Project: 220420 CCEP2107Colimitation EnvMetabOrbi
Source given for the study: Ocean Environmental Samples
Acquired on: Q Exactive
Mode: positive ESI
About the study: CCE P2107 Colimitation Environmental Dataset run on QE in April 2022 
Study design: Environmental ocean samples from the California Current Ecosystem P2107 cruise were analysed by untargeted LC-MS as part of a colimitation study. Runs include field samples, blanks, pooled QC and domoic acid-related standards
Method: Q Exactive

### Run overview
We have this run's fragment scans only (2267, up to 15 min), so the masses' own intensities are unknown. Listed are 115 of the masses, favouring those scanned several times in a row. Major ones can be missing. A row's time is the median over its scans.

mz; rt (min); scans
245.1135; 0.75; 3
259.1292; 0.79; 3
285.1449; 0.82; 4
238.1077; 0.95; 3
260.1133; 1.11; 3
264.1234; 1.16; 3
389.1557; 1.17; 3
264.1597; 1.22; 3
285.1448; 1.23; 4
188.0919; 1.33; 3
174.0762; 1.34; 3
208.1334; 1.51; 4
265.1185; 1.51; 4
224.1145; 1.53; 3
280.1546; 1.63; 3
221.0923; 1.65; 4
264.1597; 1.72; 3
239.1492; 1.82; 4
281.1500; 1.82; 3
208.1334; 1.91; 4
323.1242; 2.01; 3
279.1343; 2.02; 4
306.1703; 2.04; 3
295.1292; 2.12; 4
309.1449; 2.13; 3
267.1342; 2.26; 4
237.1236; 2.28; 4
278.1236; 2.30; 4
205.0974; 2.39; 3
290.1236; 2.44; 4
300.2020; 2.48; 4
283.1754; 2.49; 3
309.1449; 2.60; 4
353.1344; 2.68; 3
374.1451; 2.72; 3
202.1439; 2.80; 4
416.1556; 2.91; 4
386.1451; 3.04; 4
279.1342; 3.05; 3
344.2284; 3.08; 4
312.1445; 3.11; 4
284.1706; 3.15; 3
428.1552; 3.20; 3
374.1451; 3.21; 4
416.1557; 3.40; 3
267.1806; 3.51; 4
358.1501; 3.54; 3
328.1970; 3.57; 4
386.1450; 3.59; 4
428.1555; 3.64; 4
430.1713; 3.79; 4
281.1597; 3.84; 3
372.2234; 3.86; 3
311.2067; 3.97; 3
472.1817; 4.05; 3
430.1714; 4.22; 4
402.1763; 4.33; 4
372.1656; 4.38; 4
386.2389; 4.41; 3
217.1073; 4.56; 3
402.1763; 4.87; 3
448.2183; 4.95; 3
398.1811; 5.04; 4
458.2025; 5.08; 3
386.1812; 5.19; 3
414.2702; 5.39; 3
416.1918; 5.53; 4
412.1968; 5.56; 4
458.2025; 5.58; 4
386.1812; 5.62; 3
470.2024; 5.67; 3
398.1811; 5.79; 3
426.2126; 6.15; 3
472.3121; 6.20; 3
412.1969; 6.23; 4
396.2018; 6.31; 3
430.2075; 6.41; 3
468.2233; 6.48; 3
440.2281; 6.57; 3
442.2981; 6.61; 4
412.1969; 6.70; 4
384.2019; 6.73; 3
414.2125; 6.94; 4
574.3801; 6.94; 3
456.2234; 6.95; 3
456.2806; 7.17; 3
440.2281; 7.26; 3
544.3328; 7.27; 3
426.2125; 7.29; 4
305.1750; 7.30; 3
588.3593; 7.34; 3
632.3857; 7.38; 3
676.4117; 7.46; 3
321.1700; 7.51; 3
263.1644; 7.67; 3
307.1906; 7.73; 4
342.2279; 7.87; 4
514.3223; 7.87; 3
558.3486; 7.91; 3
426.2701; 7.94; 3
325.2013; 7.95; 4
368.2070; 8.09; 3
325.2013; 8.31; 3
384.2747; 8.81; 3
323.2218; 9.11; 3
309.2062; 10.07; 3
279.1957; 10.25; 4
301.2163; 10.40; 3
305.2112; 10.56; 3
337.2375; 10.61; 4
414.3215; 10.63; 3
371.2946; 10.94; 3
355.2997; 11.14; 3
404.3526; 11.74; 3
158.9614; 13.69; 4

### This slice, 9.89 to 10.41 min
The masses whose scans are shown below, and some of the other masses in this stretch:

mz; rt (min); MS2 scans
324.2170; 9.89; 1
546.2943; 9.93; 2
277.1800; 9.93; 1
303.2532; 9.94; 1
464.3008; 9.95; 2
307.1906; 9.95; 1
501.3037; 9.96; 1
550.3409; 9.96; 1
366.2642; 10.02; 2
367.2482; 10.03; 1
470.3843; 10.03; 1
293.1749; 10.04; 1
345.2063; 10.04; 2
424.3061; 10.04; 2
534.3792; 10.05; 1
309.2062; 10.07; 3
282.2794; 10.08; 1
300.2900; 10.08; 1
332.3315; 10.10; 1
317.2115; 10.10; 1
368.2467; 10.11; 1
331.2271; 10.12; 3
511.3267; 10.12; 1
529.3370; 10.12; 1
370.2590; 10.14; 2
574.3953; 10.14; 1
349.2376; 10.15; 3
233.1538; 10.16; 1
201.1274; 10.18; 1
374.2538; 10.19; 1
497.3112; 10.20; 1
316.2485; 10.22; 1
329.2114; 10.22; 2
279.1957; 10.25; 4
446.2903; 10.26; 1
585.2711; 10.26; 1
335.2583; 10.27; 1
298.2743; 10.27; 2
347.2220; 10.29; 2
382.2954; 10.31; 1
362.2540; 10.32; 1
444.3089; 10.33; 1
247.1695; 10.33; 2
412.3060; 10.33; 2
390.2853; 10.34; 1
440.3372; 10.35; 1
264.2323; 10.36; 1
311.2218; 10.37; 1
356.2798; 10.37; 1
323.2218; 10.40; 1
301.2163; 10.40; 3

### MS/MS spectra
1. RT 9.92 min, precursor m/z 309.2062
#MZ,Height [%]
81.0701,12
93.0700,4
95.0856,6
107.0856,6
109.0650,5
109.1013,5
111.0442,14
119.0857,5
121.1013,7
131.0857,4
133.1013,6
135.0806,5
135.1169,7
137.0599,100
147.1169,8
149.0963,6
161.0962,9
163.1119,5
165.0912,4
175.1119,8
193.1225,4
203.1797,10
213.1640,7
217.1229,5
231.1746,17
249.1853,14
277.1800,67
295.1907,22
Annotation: C18H29O4+; most likely C18H28O4 as [M+H]+. No structure assigned.
Peak assignments: m/z 81.0701 C6H9+; m/z 93.0700 C7H9+; m/z 95.0856 C7H11+; m/z 107.0856 C8H11+; m/z 109.0650 C7H9O+; m/z 109.1013 C8H13+; m/z 111.0442 C6H7O2+; m/z 119.0857 C9H11+; m/z 121.1013 C9H13+; m/z 131.0857 C10H11+; m/z 133.1013 C10H13+; m/z 135.0806 C9H11O+; m/z 135.1169 C10H15+; m/z 137.0599 C8H9O2+; m/z 147.1169 C11H15+; m/z 149.0963 C10H13O+; m/z 161.0962 C11H13O+; m/z 163.1119 C11H15O+; m/z 165.0912 C10H13O2+; m/z 175.1119 C12H15O+; m/z 193.1225 C12H17O2+; m/z 203.1797 C15H23+; m/z 213.1640 C16H21+; m/z 231.1746 C16H23O+ (loss of C2H6O3); m/z 249.1853 C16H25O2+ (loss of C2H4O2); m/z 277.1800 C17H25O3+ (loss of CH4O); m/z 295.1907 C17H27O4+ (loss of CH2)

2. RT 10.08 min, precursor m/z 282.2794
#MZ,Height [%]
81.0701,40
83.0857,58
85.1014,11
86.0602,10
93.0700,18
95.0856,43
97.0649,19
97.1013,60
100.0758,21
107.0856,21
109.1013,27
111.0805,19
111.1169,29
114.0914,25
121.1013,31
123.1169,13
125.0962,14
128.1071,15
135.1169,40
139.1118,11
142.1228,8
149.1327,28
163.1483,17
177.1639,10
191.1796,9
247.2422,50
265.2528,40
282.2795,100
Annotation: The ion is C18H36NO+. Class: Fatty Acyls.
Peak assignments: m/z 81.0701 C6H9+; m/z 83.0857 C6H11+; m/z 85.1014 C6H13+; m/z 86.0602 C4H8NO+; m/z 93.0700 C7H9+; m/z 95.0856 C7H11+; m/z 97.0649 C6H9O+; m/z 97.1013 C7H13+; m/z 100.0758 C5H10NO+; m/z 107.0856 C8H11+; m/z 109.1013 C8H13+; m/z 111.0805 C7H11O+; m/z 111.1169 C8H15+; m/z 114.0914 C6H12NO+; m/z 121.1013 C9H13+; m/z 123.1169 C9H15+; m/z 125.0962 C8H13O+; m/z 128.1071 C7H14NO+; m/z 135.1169 C10H15+; m/z 139.1118 C9H15O+; m/z 142.1228 C8H16NO+; m/z 149.1327 C11H17+; m/z 247.2422 C18H31+ (loss of H2O + NH3); m/z 265.2528 C18H33O+ (loss of NH3); m/z 282.2795 C18H36NO+ (precursor)

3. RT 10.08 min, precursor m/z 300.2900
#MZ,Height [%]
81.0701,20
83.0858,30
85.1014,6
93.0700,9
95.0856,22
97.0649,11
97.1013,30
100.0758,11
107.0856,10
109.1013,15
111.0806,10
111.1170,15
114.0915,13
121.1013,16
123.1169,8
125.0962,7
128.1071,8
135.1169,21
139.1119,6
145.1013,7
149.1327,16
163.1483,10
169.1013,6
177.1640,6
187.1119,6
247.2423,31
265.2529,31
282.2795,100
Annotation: The ion is C18H38NO2+.
Peak assignments: m/z 81.0701 C6H9+; m/z 83.0858 C6H11+; m/z 85.1014 C6H13+; m/z 93.0700 C7H9+; m/z 95.0856 C7H11+; m/z 97.0649 C6H9O+; m/z 97.1013 C7H13+; m/z 100.0758 C5H10NO+; m/z 107.0856 C8H11+; m/z 109.1013 C8H13+; m/z 111.0806 C7H11O+; m/z 111.1170 C8H15+; m/z 114.0915 C6H12NO+; m/z 121.1013 C9H13+; m/z 123.1169 C9H15+; m/z 125.0962 C8H13O+; m/z 128.1071 C7H14NO+; m/z 135.1169 C10H15+; m/z 139.1119 C9H15O+; m/z 149.1327 C11H17+; m/z 163.1483 C12H19+; m/z 247.2423 C18H31+ (loss of 2 H2O + NH3); m/z 265.2529 C18H33O+ (loss of H2O + NH3); m/z 282.2795 C18H36NO+ (loss of H2O)

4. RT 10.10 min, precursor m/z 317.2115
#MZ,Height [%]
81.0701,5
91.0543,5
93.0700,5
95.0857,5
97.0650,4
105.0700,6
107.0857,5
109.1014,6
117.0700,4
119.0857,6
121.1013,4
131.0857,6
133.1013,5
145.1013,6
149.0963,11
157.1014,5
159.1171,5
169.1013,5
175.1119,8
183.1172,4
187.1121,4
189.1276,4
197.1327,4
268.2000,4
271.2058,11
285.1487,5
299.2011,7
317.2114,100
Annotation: The ion is C20H29O3+.
Peak assignments: m/z 81.0701 C6H9+; m/z 91.0543 C7H7+; m/z 93.0700 C7H9+; m/z 95.0857 C7H11+; m/z 97.0650 C6H9O+; m/z 105.0700 C8H9+; m/z 107.0857 C8H11+; m/z 109.1014 C8H13+; m/z 117.0700 C9H9+; m/z 119.0857 C9H11+; m/z 121.1013 C9H13+; m/z 131.0857 C10H11+; m/z 133.1013 C10H13+; m/z 145.1013 C11H13+; m/z 149.0963 C10H13O+; m/z 157.1014 C12H13+; m/z 159.1171 C12H15+; m/z 169.1013 C13H13+; m/z 175.1119 C12H15O+; m/z 183.1172 C14H15+; m/z 187.1121 C13H15O+; m/z 189.1276 C13H17O+; m/z 197.1327 C15H17+; m/z 271.2058 C19H27O+ (loss of CH2O2); m/z 299.2011 C20H27O2+ (loss of H2O); m/z 317.2114 C20H29O3+ (precursor)

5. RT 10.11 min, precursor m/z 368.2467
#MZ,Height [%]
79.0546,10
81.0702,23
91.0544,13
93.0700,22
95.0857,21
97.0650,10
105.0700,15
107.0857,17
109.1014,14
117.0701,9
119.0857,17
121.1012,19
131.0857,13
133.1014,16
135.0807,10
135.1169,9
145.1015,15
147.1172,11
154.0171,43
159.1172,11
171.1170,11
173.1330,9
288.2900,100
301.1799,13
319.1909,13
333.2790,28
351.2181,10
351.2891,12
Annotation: C17H38NO5S+; most likely C17H37NO5S as [M+H]+. No structure assigned.
Peak assignments: m/z 79.0546 C6H7+; m/z 81.0702 C6H9+; m/z 91.0544 C7H7+; m/z 93.0700 C7H9+; m/z 95.0857 C7H11+; m/z 97.0650 C6H9O+; m/z 105.0700 C8H9+; m/z 107.0857 C8H11+; m/z 109.1014 C8H13+; m/z 117.0701 C9H9+; m/z 119.0857 C9H11+; m/z 121.1012 C9H13+; m/z 131.0857 C10H11+; m/z 133.1014 C10H13+; m/z 135.0807 C9H11O+; m/z 135.1169 C10H15+; m/z 145.1015 C11H13+; m/z 147.1172 C11H15+; m/z 154.0171 C3H8NO4S+; m/z 159.1172 C12H15+; m/z 171.1170 C13H15+; m/z 173.1330 C13H17+; m/z 288.2900 C17H38NO2+ (loss of SO3)

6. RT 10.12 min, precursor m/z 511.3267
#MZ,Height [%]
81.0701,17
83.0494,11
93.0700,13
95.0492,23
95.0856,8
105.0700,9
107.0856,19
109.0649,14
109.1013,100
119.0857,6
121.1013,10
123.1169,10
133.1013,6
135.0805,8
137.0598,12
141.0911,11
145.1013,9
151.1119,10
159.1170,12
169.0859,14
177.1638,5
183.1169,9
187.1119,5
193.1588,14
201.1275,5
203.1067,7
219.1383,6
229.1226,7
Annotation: C28H47O8+; most likely C28H46O8 as [M+H]+. No structure assigned.
Peak assignments: m/z 81.0701 C6H9+; m/z 83.0494 C5H7O+; m/z 93.0700 C7H9+; m/z 95.0492 C6H7O+; m/z 95.0856 C7H11+; m/z 105.0700 C8H9+; m/z 107.0856 C8H11+; m/z 109.0649 C7H9O+; m/z 109.1013 C8H13+; m/z 119.0857 C9H11+; m/z 121.1013 C9H13+; m/z 123.1169 C9H15+; m/z 133.1013 C10H13+; m/z 135.0805 C9H11O+; m/z 137.0598 C8H9O2+; m/z 141.0911 C8H13O2+; m/z 145.1013 C11H13+; m/z 151.1119 C10H15O+; m/z 159.1170 C12H15+; m/z 169.0859 C9H13O3+; m/z 177.1638 C13H21+; m/z 183.1169 C14H15+; m/z 187.1119 C13H15O+; m/z 193.1588 C13H21O+; m/z 201.1275 C14H17O+; m/z 203.1067 C13H15O2+; m/z 219.1383 C14H19O2+; m/z 229.1226 C15H17O2+

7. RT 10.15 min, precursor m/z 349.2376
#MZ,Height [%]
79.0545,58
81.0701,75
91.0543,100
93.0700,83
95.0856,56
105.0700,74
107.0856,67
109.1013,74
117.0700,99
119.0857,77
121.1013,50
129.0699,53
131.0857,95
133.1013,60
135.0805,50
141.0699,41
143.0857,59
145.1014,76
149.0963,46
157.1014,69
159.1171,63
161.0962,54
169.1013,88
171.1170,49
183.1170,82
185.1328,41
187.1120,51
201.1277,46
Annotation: C21H33O4+; most likely C21H32O4 as [M+H]+. No structure assigned.
Peak assignments: m/z 79.0545 C6H7+; m/z 81.0701 C6H9+; m/z 91.0543 C7H7+; m/z 93.0700 C7H9+; m/z 95.0856 C7H11+; m/z 105.0700 C8H9+; m/z 107.0856 C8H11+; m/z 109.1013 C8H13+; m/z 117.0700 C9H9+; m/z 119.0857 C9H11+; m/z 121.1013 C9H13+; m/z 129.0699 C10H9+; m/z 131.0857 C10H11+; m/z 133.1013 C10H13+; m/z 135.0805 C9H11O+; m/z 141.0699 C11H9+; m/z 143.0857 C11H11+; m/z 145.1014 C11H13+; m/z 149.0963 C10H13O+; m/z 157.1014 C12H13+; m/z 159.1171 C12H15+; m/z 161.0962 C11H13O+; m/z 169.1013 C13H13+; m/z 171.1170 C13H15+; m/z 183.1170 C14H15+; m/z 185.1328 C14H17+; m/z 187.1120 C13H15O+; m/z 201.1277 C14H17O+

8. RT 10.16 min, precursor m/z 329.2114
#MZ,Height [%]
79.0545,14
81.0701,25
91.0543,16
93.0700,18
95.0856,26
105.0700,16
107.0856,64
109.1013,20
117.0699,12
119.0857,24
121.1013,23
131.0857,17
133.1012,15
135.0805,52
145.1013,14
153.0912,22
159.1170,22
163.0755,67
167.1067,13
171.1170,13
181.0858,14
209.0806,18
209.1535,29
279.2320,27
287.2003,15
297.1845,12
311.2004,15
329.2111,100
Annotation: The ion is C21H29O3+.
Peak assignments: m/z 79.0545 C6H7+; m/z 81.0701 C6H9+; m/z 91.0543 C7H7+; m/z 93.0700 C7H9+; m/z 95.0856 C7H11+; m/z 105.0700 C8H9+; m/z 107.0856 C8H11+; m/z 109.1013 C8H13+; m/z 117.0699 C9H9+; m/z 119.0857 C9H11+; m/z 121.1013 C9H13+; m/z 131.0857 C10H11+; m/z 133.1012 C10H13+; m/z 135.0805 C9H11O+; m/z 145.1013 C11H13+; m/z 153.0912 C9H13O2+; m/z 159.1170 C12H15+; m/z 163.0755 C10H11O2+; m/z 167.1067 C10H15O2+; m/z 171.1170 C13H15+; m/z 181.0858 C10H13O3+; m/z 209.1535 C13H21O2+; m/z 287.2003 C19H27O2+ (loss of C2H2O); m/z 297.1845 C20H25O2+ (loss of CH4O); m/z 311.2004 C21H27O2+ (loss of H2O); m/z 329.2111 C21H29O3+ (precursor)

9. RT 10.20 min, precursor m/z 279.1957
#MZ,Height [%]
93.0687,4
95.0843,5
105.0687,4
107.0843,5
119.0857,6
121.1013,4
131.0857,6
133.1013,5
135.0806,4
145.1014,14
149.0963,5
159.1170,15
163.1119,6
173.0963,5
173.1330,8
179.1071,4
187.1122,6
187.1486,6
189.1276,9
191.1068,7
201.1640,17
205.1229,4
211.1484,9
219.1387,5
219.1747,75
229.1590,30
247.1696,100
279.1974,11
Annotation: The ion is C17H27O3+.
Peak assignments: m/z 119.0857 C9H11+; m/z 121.1013 C9H13+; m/z 131.0857 C10H11+; m/z 133.1013 C10H13+; m/z 145.1014 C11H13+; m/z 149.0963 C10H13O+; m/z 159.1170 C12H15+; m/z 163.1119 C11H15O+; m/z 173.1330 C13H17+; m/z 187.1486 C14H19+ (loss of C3H8O3); m/z 189.1276 C13H17O+ (loss of C4H10O2); m/z 191.1068 C12H15O2+ (loss of C5H12O); m/z 201.1640 C15H21+ (loss of C2H6O3); m/z 205.1229 C13H17O2+ (loss of C4H10O); m/z 211.1484 C16H19+; m/z 219.1387 C14H19O2+ (loss of C3H8O); m/z 219.1747 C15H23O+ (loss of C2H4O2); m/z 229.1590 C16H21O+; m/z 247.1696 C16H23O2+ (loss of CH4O); m/z 279.1974 C17H27O3+ (precursor)

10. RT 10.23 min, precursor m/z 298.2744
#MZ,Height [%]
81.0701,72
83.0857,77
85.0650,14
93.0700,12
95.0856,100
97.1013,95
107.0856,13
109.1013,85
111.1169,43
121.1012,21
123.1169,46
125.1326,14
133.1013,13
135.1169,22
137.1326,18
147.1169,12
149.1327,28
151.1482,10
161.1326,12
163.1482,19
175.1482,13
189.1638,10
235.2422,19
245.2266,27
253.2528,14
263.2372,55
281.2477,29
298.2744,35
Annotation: The ion is C18H36NO2+.
Peak assignments: m/z 81.0701 C6H9+; m/z 83.0857 C6H11+; m/z 85.0650 C5H9O+; m/z 93.0700 C7H9+; m/z 95.0856 C7H11+; m/z 97.1013 C7H13+; m/z 107.0856 C8H11+; m/z 109.1013 C8H13+; m/z 111.1169 C8H15+; m/z 121.1012 C9H13+; m/z 123.1169 C9H15+; m/z 125.1326 C9H17+; m/z 133.1013 C10H13+; m/z 135.1169 C10H15+; m/z 137.1326 C10H17+; m/z 147.1169 C11H15+; m/z 149.1327 C11H17+; m/z 151.1482 C11H19+; m/z 161.1326 C12H17+; m/z 163.1482 C12H19+; m/z 235.2422 C17H31+ (loss of CH5NO2); m/z 245.2266 C18H29+ (loss of 2 H2O + NH3); m/z 253.2528 C17H33O+ (loss of CH3NO); m/z 263.2372 C18H31O+ (loss of H2O + NH3); m/z 281.2477 C18H33O2+ (loss of NH3); m/z 298.2744 C18H36NO2+ (precursor)

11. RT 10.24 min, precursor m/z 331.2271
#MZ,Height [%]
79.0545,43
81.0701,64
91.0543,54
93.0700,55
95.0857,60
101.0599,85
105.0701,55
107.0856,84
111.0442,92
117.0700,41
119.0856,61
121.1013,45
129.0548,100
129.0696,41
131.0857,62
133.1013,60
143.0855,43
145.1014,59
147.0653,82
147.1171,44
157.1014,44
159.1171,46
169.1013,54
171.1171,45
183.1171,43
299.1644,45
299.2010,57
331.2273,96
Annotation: The ion is C21H31O3+.
Peak assignments: m/z 79.0545 C6H7+; m/z 81.0701 C6H9+; m/z 91.0543 C7H7+; m/z 93.0700 C7H9+; m/z 95.0857 C7H11+; m/z 101.0599 C5H9O2+; m/z 105.0701 C8H9+; m/z 107.0856 C8H11+; m/z 111.0442 C6H7O2+; m/z 117.0700 C9H9+; m/z 119.0856 C9H11+; m/z 121.1013 C9H13+; m/z 129.0548 C6H9O3+; m/z 129.0696 C10H9+; m/z 131.0857 C10H11+; m/z 133.1013 C10H13+; m/z 143.0855 C11H11+; m/z 145.1014 C11H13+; m/z 147.1171 C11H15+; m/z 157.1014 C12H13+; m/z 159.1171 C12H15+; m/z 169.1013 C13H13+; m/z 171.1171 C13H15+; m/z 183.1171 C14H15+; m/z 299.2010 C20H27O2+ (loss of CH4O); m/z 331.2273 C21H31O3+ (precursor)

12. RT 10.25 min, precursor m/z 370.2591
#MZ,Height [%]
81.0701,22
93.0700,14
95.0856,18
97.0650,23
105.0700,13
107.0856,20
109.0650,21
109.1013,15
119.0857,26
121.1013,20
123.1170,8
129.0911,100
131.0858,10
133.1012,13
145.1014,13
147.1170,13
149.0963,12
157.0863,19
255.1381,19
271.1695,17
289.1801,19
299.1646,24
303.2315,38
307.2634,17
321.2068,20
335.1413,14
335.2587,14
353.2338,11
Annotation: C20H36NO5+; most likely C20H32O5 as [M+NH4]+. No structure assigned.
Peak assignments: m/z 81.0701 C6H9+; m/z 93.0700 C7H9+; m/z 95.0856 C7H11+; m/z 97.0650 C6H9O+; m/z 105.0700 C8H9+; m/z 107.0856 C8H11+; m/z 109.0650 C7H9O+; m/z 109.1013 C8H13+; m/z 119.0857 C9H11+; m/z 121.1013 C9H13+; m/z 123.1170 C9H15+; m/z 129.0911 C7H13O2+; m/z 131.0858 C10H11+; m/z 133.1012 C10H13+; m/z 145.1014 C11H13+; m/z 147.1170 C11H15+; m/z 149.0963 C10H13O+; m/z 157.0863 C8H13O3+; m/z 271.1695 C18H23O2+; m/z 289.1801 C18H25O3+; m/z 321.2068 C19H29O4+

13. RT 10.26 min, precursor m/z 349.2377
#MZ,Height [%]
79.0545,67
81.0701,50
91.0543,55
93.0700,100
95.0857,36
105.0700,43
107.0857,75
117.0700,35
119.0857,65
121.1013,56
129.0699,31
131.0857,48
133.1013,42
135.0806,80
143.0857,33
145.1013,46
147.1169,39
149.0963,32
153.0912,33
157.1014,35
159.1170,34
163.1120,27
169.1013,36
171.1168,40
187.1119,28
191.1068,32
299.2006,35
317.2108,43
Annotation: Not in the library, but it fragments like Corticosterone (CC12CCC(=O)C=C1CCC1C2C(O)CC2(C)C(C(=O)CO)CCC12) offset by +2.0157 = +H2. Formula C21H32O4, [M+H]+. The link is tentative.
Peak assignments: m/z 79.0545 C6H7+; m/z 81.0701 C6H9+; m/z 91.0543 C7H7+; m/z 93.0700 C7H9+; m/z 95.0857 C7H11+; m/z 105.0700 C8H9+; m/z 107.0857 C8H11+; m/z 117.0700 C9H9+; m/z 119.0857 C9H11+; m/z 121.1013 C9H13+; m/z 129.0699 C10H9+; m/z 131.0857 C10H11+; m/z 133.1013 C10H13+; m/z 135.0806 C9H11O+; m/z 143.0857 C11H11+; m/z 145.1013 C11H13+; m/z 147.1169 C11H15+; m/z 149.0963 C10H13O+; m/z 157.1014 C12H13+; m/z 159.1170 C12H15+; m/z 163.1120 C11H15O+; m/z 169.1013 C13H13+; m/z 171.1168 C13H15+; m/z 187.1119 C13H15O+

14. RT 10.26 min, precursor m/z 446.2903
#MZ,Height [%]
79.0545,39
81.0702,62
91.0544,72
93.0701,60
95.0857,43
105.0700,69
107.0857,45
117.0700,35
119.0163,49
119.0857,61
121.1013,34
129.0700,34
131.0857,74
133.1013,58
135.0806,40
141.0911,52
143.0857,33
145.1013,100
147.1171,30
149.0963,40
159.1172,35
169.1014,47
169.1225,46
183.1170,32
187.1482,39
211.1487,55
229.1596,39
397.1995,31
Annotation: The ion is C26H40NO5+.
Peak assignments: m/z 79.0545 C6H7+; m/z 81.0702 C6H9+; m/z 91.0544 C7H7+; m/z 93.0701 C7H9+; m/z 95.0857 C7H11+; m/z 105.0700 C8H9+; m/z 107.0857 C8H11+; m/z 117.0700 C9H9+; m/z 119.0857 C9H11+; m/z 121.1013 C9H13+; m/z 129.0700 C10H9+; m/z 131.0857 C10H11+; m/z 133.1013 C10H13+; m/z 135.0806 C9H11O+; m/z 141.0911 C8H13O2+; m/z 143.0857 C11H11+; m/z 145.1013 C11H13+; m/z 147.1171 C11H15+; m/z 149.0963 C10H13O+; m/z 159.1172 C12H15+; m/z 169.1014 C13H13+; m/z 169.1225 C10H17O2+; m/z 183.1170 C14H15+; m/z 187.1482 C14H19+; m/z 211.1487 C16H19+; m/z 229.1596 C16H21O+

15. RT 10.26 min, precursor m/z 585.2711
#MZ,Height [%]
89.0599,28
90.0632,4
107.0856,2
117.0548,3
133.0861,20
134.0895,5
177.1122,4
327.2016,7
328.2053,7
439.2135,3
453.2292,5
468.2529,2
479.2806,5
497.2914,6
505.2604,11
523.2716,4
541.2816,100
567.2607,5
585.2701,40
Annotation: C33H37N4O6+; most likely C33H36N4O6 as [M+H]+. No structure assigned.
Peak assignments: m/z 453.2292 C28H29N4O2+; m/z 479.2806 C31H35N4O+; m/z 497.2914 C31H37N4O2+ (loss of C2O4); m/z 523.2716 C32H35N4O3+ (loss of CH2O3); m/z 541.2816 C32H37N4O4+ (loss of CO2); m/z 567.2607 C33H35N4O5+ (loss of H2O); m/z 585.2701 C33H37N4O6+ (precursor)

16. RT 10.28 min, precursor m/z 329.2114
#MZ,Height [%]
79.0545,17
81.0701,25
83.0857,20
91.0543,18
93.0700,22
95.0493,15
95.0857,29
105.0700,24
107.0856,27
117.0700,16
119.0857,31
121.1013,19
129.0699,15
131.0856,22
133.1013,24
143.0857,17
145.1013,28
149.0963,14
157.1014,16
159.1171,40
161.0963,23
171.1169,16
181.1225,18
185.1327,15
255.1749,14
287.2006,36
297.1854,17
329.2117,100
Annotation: The ion is C21H29O3+.
Peak assignments: m/z 79.0545 C6H7+; m/z 81.0701 C6H9+; m/z 83.0857 C6H11+; m/z 91.0543 C7H7+; m/z 93.0700 C7H9+; m/z 95.0493 C6H7O+; m/z 95.0857 C7H11+; m/z 105.0700 C8H9+; m/z 107.0856 C8H11+; m/z 117.0700 C9H9+; m/z 119.0857 C9H11+; m/z 121.1013 C9H13+; m/z 129.0699 C10H9+; m/z 131.0856 C10H11+; m/z 133.1013 C10H13+; m/z 143.0857 C11H11+; m/z 145.1013 C11H13+; m/z 149.0963 C10H13O+; m/z 157.1014 C12H13+; m/z 159.1171 C12H15+; m/z 161.0963 C11H13O+; m/z 171.1169 C13H15+; m/z 181.1225 C11H17O2+; m/z 185.1327 C14H17+; m/z 255.1749 C18H23O+ (loss of C3H6O2); m/z 287.2006 C19H27O2+ (loss of C2H2O); m/z 297.1854 C20H25O2+ (loss of CH4O); m/z 329.2117 C21H29O3+ (precursor)

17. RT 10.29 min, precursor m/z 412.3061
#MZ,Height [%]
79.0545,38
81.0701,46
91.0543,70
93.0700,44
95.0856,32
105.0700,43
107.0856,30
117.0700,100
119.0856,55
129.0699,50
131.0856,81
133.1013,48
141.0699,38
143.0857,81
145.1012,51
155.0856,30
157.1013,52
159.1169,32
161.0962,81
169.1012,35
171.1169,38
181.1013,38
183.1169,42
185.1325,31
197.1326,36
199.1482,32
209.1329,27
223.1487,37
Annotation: The ion is C23H42NO5+.
Peak assignments: m/z 79.0545 C6H7+; m/z 81.0701 C6H9+; m/z 91.0543 C7H7+; m/z 93.0700 C7H9+; m/z 95.0856 C7H11+; m/z 105.0700 C8H9+; m/z 107.0856 C8H11+; m/z 117.0700 C9H9+; m/z 119.0856 C9H11+; m/z 129.0699 C10H9+; m/z 131.0856 C10H11+; m/z 133.1013 C10H13+; m/z 141.0699 C11H9+; m/z 143.0857 C11H11+; m/z 145.1012 C11H13+; m/z 155.0856 C12H11+; m/z 157.1013 C12H13+; m/z 159.1169 C12H15+; m/z 161.0962 C11H13O+; m/z 169.1012 C13H13+; m/z 171.1169 C13H15+; m/z 181.1013 C14H13+; m/z 183.1169 C14H15+; m/z 185.1325 C14H17+; m/z 197.1326 C15H17+; m/z 199.1482 C15H19+; m/z 209.1329 C16H17+; m/z 223.1487 C17H19+

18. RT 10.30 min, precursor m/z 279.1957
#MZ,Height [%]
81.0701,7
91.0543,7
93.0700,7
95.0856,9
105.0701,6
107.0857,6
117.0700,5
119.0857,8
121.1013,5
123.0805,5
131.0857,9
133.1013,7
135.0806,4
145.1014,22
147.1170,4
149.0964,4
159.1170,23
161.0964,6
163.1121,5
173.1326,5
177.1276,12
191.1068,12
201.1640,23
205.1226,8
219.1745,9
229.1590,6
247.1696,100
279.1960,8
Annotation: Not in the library, but it fragments like Methyl jasmonate (CCC=CCC1C(=O)CCC1CC(=O)OC) offset by +54.0470 = +C4H6. That gives C17H26O3 ([M+H]+). The link is tentative.
Peak assignments: m/z 81.0701 C6H9+; m/z 91.0543 C7H7+; m/z 93.0700 C7H9+; m/z 95.0856 C7H11+; m/z 105.0701 C8H9+; m/z 107.0857 C8H11+; m/z 119.0857 C9H11+; m/z 121.1013 C9H13+; m/z 123.0805 C8H11O+; m/z 131.0857 C10H11+; m/z 133.1013 C10H13+; m/z 145.1014 C11H13+; m/z 147.1170 C11H15+; m/z 149.0964 C10H13O+; m/z 159.1170 C12H15+; m/z 163.1121 C11H15O+; m/z 173.1326 C13H17+; m/z 177.1276 C12H17O+; m/z 191.1068 C12H15O2+ (loss of C5H12O); m/z 201.1640 C15H21+ (loss of C2H6O3); m/z 205.1226 C13H17O2+ (loss of C4H10O); m/z 219.1745 C15H23O+ (loss of C2H4O2); m/z 229.1590 C16H21O+; m/z 247.1696 C16H23O2+ (loss of CH4O); m/z 279.1960 C17H27O3+ (precursor)

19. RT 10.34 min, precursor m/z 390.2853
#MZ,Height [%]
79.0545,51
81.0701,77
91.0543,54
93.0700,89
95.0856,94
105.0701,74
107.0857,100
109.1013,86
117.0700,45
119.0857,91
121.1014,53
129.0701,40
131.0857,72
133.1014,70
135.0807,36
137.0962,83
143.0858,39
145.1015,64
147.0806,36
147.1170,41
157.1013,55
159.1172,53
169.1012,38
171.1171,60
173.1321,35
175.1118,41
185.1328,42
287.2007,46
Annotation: C20H40NO6+; most likely C20H36O6 as [M+NH4]+. No structure assigned.
Peak assignments: m/z 79.0545 C6H7+; m/z 81.0701 C6H9+; m/z 91.0543 C7H7+; m/z 93.0700 C7H9+; m/z 95.0856 C7H11+; m/z 105.0701 C8H9+; m/z 107.0857 C8H11+; m/z 109.1013 C8H13+; m/z 117.0700 C9H9+; m/z 119.0857 C9H11+; m/z 121.1014 C9H13+; m/z 129.0701 C10H9+; m/z 131.0857 C10H11+; m/z 133.1014 C10H13+; m/z 135.0807 C9H11O+; m/z 137.0962 C9H13O+; m/z 143.0858 C11H11+; m/z 145.1015 C11H13+; m/z 147.0806 C10H11O+; m/z 147.1170 C11H15+; m/z 157.1013 C12H13+; m/z 159.1172 C12H15+; m/z 169.1012 C13H13+; m/z 171.1171 C13H15+; m/z 173.1321 C13H17+; m/z 175.1118 C12H15O+; m/z 185.1328 C14H17+; m/z 287.2007 C19H27O2+

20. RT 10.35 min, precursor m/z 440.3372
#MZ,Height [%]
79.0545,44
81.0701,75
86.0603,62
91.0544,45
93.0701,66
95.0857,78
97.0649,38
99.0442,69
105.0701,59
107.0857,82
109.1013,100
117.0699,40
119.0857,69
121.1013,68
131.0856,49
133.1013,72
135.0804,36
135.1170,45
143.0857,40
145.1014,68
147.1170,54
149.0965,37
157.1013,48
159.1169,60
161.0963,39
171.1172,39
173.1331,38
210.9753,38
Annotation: The ion is C25H46NO5+.
Peak assignments: m/z 79.0545 C6H7+; m/z 81.0701 C6H9+; m/z 91.0544 C7H7+; m/z 93.0701 C7H9+; m/z 95.0857 C7H11+; m/z 97.0649 C6H9O+; m/z 99.0442 C5H7O2+; m/z 105.0701 C8H9+; m/z 107.0857 C8H11+; m/z 109.1013 C8H13+; m/z 117.0699 C9H9+; m/z 119.0857 C9H11+; m/z 121.1013 C9H13+; m/z 131.0856 C10H11+; m/z 133.1013 C10H13+; m/z 135.0804 C9H11O+; m/z 135.1170 C10H15+; m/z 143.0857 C11H11+; m/z 145.1014 C11H13+; m/z 147.1170 C11H15+; m/z 149.0965 C10H13O+; m/z 157.1013 C12H13+; m/z 159.1169 C12H15+; m/z 161.0963 C11H13O+; m/z 171.1172 C13H15+; m/z 173.1331 C13H17+

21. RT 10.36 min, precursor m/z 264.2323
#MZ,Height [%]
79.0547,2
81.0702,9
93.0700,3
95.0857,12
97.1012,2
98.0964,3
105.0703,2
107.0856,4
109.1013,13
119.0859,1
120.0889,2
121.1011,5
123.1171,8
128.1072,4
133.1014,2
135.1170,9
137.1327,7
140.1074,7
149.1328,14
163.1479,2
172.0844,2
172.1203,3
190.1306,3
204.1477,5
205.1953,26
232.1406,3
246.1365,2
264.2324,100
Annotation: C17H30NO+; most likely C17H29NO as [M+H]+. No structure assigned. Class: Prenol lipids.
Structure candidates for C17H29NO [M+H]+, most likely first: N-[(2E,6E)-3,7,11-trimethyldodeca-2,6,10-trienyl]acetamide, CC(=O)NCC=C(C)CCC=C(C)CCC=C(C)C 0.35; none of these 0.65
Peak assignments: m/z 79.0547 C6H7+; m/z 81.0702 C6H9+; m/z 93.0700 C7H9+; m/z 95.0857 C7H11+; m/z 97.1012 C7H13+; m/z 98.0964 C6H12N+; m/z 105.0703 C8H9+; m/z 107.0856 C8H11+; m/z 109.1013 C8H13+; m/z 119.0859 C9H11+; m/z 121.1011 C9H13+; m/z 123.1171 C9H15+; m/z 128.1072 C7H14NO+; m/z 133.1014 C10H13+; m/z 135.1170 C10H15+; m/z 137.1327 C10H17+; m/z 140.1074 C8H14NO+; m/z 149.1328 C11H17+; m/z 163.1479 C12H19+; m/z 205.1953 C15H25+ (loss of C2H5NO); m/z 264.2324 C17H30NO+ (precursor)

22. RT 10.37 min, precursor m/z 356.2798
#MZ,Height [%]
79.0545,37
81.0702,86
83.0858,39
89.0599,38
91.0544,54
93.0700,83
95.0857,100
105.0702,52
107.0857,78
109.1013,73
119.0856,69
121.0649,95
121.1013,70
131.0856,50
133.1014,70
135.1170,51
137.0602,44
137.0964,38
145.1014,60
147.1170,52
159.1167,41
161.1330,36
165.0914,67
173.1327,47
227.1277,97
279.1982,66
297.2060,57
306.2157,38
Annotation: The ion is C20H38NO4+.
Peak assignments: m/z 79.0545 C6H7+; m/z 81.0702 C6H9+; m/z 83.0858 C6H11+; m/z 91.0544 C7H7+; m/z 93.0700 C7H9+; m/z 95.0857 C7H11+; m/z 105.0702 C8H9+; m/z 107.0857 C8H11+; m/z 109.1013 C8H13+; m/z 119.0856 C9H11+; m/z 121.0649 C8H9O+; m/z 121.1013 C9H13+; m/z 131.0856 C10H11+; m/z 133.1014 C10H13+; m/z 135.1170 C10H15+; m/z 137.0602 C8H9O2+; m/z 137.0964 C9H13O+; m/z 145.1014 C11H13+; m/z 147.1170 C11H15+; m/z 159.1167 C12H15+; m/z 161.1330 C12H17+; m/z 165.0914 C10H13O2+; m/z 173.1327 C13H17+; m/z 227.1277 C12H19O4+; m/z 297.2060 C17H29O4+ (loss of C3H9N)

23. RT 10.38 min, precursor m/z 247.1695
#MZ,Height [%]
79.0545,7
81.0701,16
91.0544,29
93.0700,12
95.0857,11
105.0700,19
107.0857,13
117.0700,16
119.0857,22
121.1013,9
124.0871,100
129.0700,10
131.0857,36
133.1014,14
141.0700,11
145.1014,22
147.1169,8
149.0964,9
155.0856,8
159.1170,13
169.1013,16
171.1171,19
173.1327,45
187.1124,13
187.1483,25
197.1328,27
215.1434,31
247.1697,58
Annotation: The ion is C16H23O2+.
Peak assignments: m/z 79.0545 C6H7+; m/z 81.0701 C6H9+; m/z 91.0544 C7H7+; m/z 93.0700 C7H9+; m/z 95.0857 C7H11+; m/z 105.0700 C8H9+; m/z 107.0857 C8H11+; m/z 117.0700 C9H9+; m/z 119.0857 C9H11+; m/z 121.1013 C9H13+; m/z 129.0700 C10H9+; m/z 131.0857 C10H11+; m/z 133.1014 C10H13+; m/z 145.1014 C11H13+; m/z 147.1169 C11H15+; m/z 149.0964 C10H13O+ (loss of C6H10O); m/z 159.1170 C12H15+ (loss of C4H8O2); m/z 169.1013 C13H13+; m/z 171.1171 C13H15+ (loss of C3H8O2); m/z 173.1327 C13H17+ (loss of C3H6O2); m/z 187.1124 C13H15O+ (loss of C3H8O); m/z 187.1483 C14H19+ (loss of C2H4O2); m/z 197.1328 C15H17+; m/z 215.1434 C15H19O+ (loss of CH4O); m/z 247.1697 C16H23O2+ (precursor)

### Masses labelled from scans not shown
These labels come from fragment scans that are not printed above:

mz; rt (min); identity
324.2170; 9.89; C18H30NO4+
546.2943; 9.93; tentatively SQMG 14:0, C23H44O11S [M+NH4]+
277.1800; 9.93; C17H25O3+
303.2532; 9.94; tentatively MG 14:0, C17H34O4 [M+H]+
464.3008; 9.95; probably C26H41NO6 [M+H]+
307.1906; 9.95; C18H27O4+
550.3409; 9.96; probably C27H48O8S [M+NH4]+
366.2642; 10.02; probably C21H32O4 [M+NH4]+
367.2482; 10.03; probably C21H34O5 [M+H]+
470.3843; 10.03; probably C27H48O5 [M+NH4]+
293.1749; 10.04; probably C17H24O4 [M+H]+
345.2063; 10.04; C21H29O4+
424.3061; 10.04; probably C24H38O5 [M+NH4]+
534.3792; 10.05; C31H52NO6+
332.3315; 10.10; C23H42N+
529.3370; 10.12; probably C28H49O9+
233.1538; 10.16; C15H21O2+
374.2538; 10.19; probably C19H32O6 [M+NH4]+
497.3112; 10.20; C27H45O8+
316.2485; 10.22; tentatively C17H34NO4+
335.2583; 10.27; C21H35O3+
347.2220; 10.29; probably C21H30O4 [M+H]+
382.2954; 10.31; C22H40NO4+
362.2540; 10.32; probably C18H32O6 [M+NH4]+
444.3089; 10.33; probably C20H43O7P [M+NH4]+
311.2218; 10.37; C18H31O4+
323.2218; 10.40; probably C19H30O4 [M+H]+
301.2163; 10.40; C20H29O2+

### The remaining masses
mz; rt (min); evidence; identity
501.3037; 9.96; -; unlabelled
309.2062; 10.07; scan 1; probably C18H28O4 [M+H]+
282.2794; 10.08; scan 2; C18H36NO+
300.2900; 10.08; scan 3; C18H38NO2+
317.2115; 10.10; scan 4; C20H29O3+
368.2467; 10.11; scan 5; probably C17H37NO5S [M+H]+
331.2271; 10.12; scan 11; C21H31O3+
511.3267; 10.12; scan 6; probably C28H46O8 [M+H]+
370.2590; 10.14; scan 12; probably C20H32O5 [M+NH4]+
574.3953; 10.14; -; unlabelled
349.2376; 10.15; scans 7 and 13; probably C21H32O4 [M+H]+
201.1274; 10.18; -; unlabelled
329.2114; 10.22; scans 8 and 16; C21H29O3+
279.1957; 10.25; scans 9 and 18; probably C17H26O3 [M+H]+
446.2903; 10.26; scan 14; C26H40NO5+
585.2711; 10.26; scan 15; probably C33H36N4O6 [M+H]+
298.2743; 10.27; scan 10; C18H36NO2+
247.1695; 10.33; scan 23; C16H23O2+
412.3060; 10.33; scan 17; C23H42NO5+
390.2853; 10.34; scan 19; probably C20H36O6 [M+NH4]+
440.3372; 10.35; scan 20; C25H46NO5+
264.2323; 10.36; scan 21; probably C17H29NO [M+H]+
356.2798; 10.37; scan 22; C20H38NO4+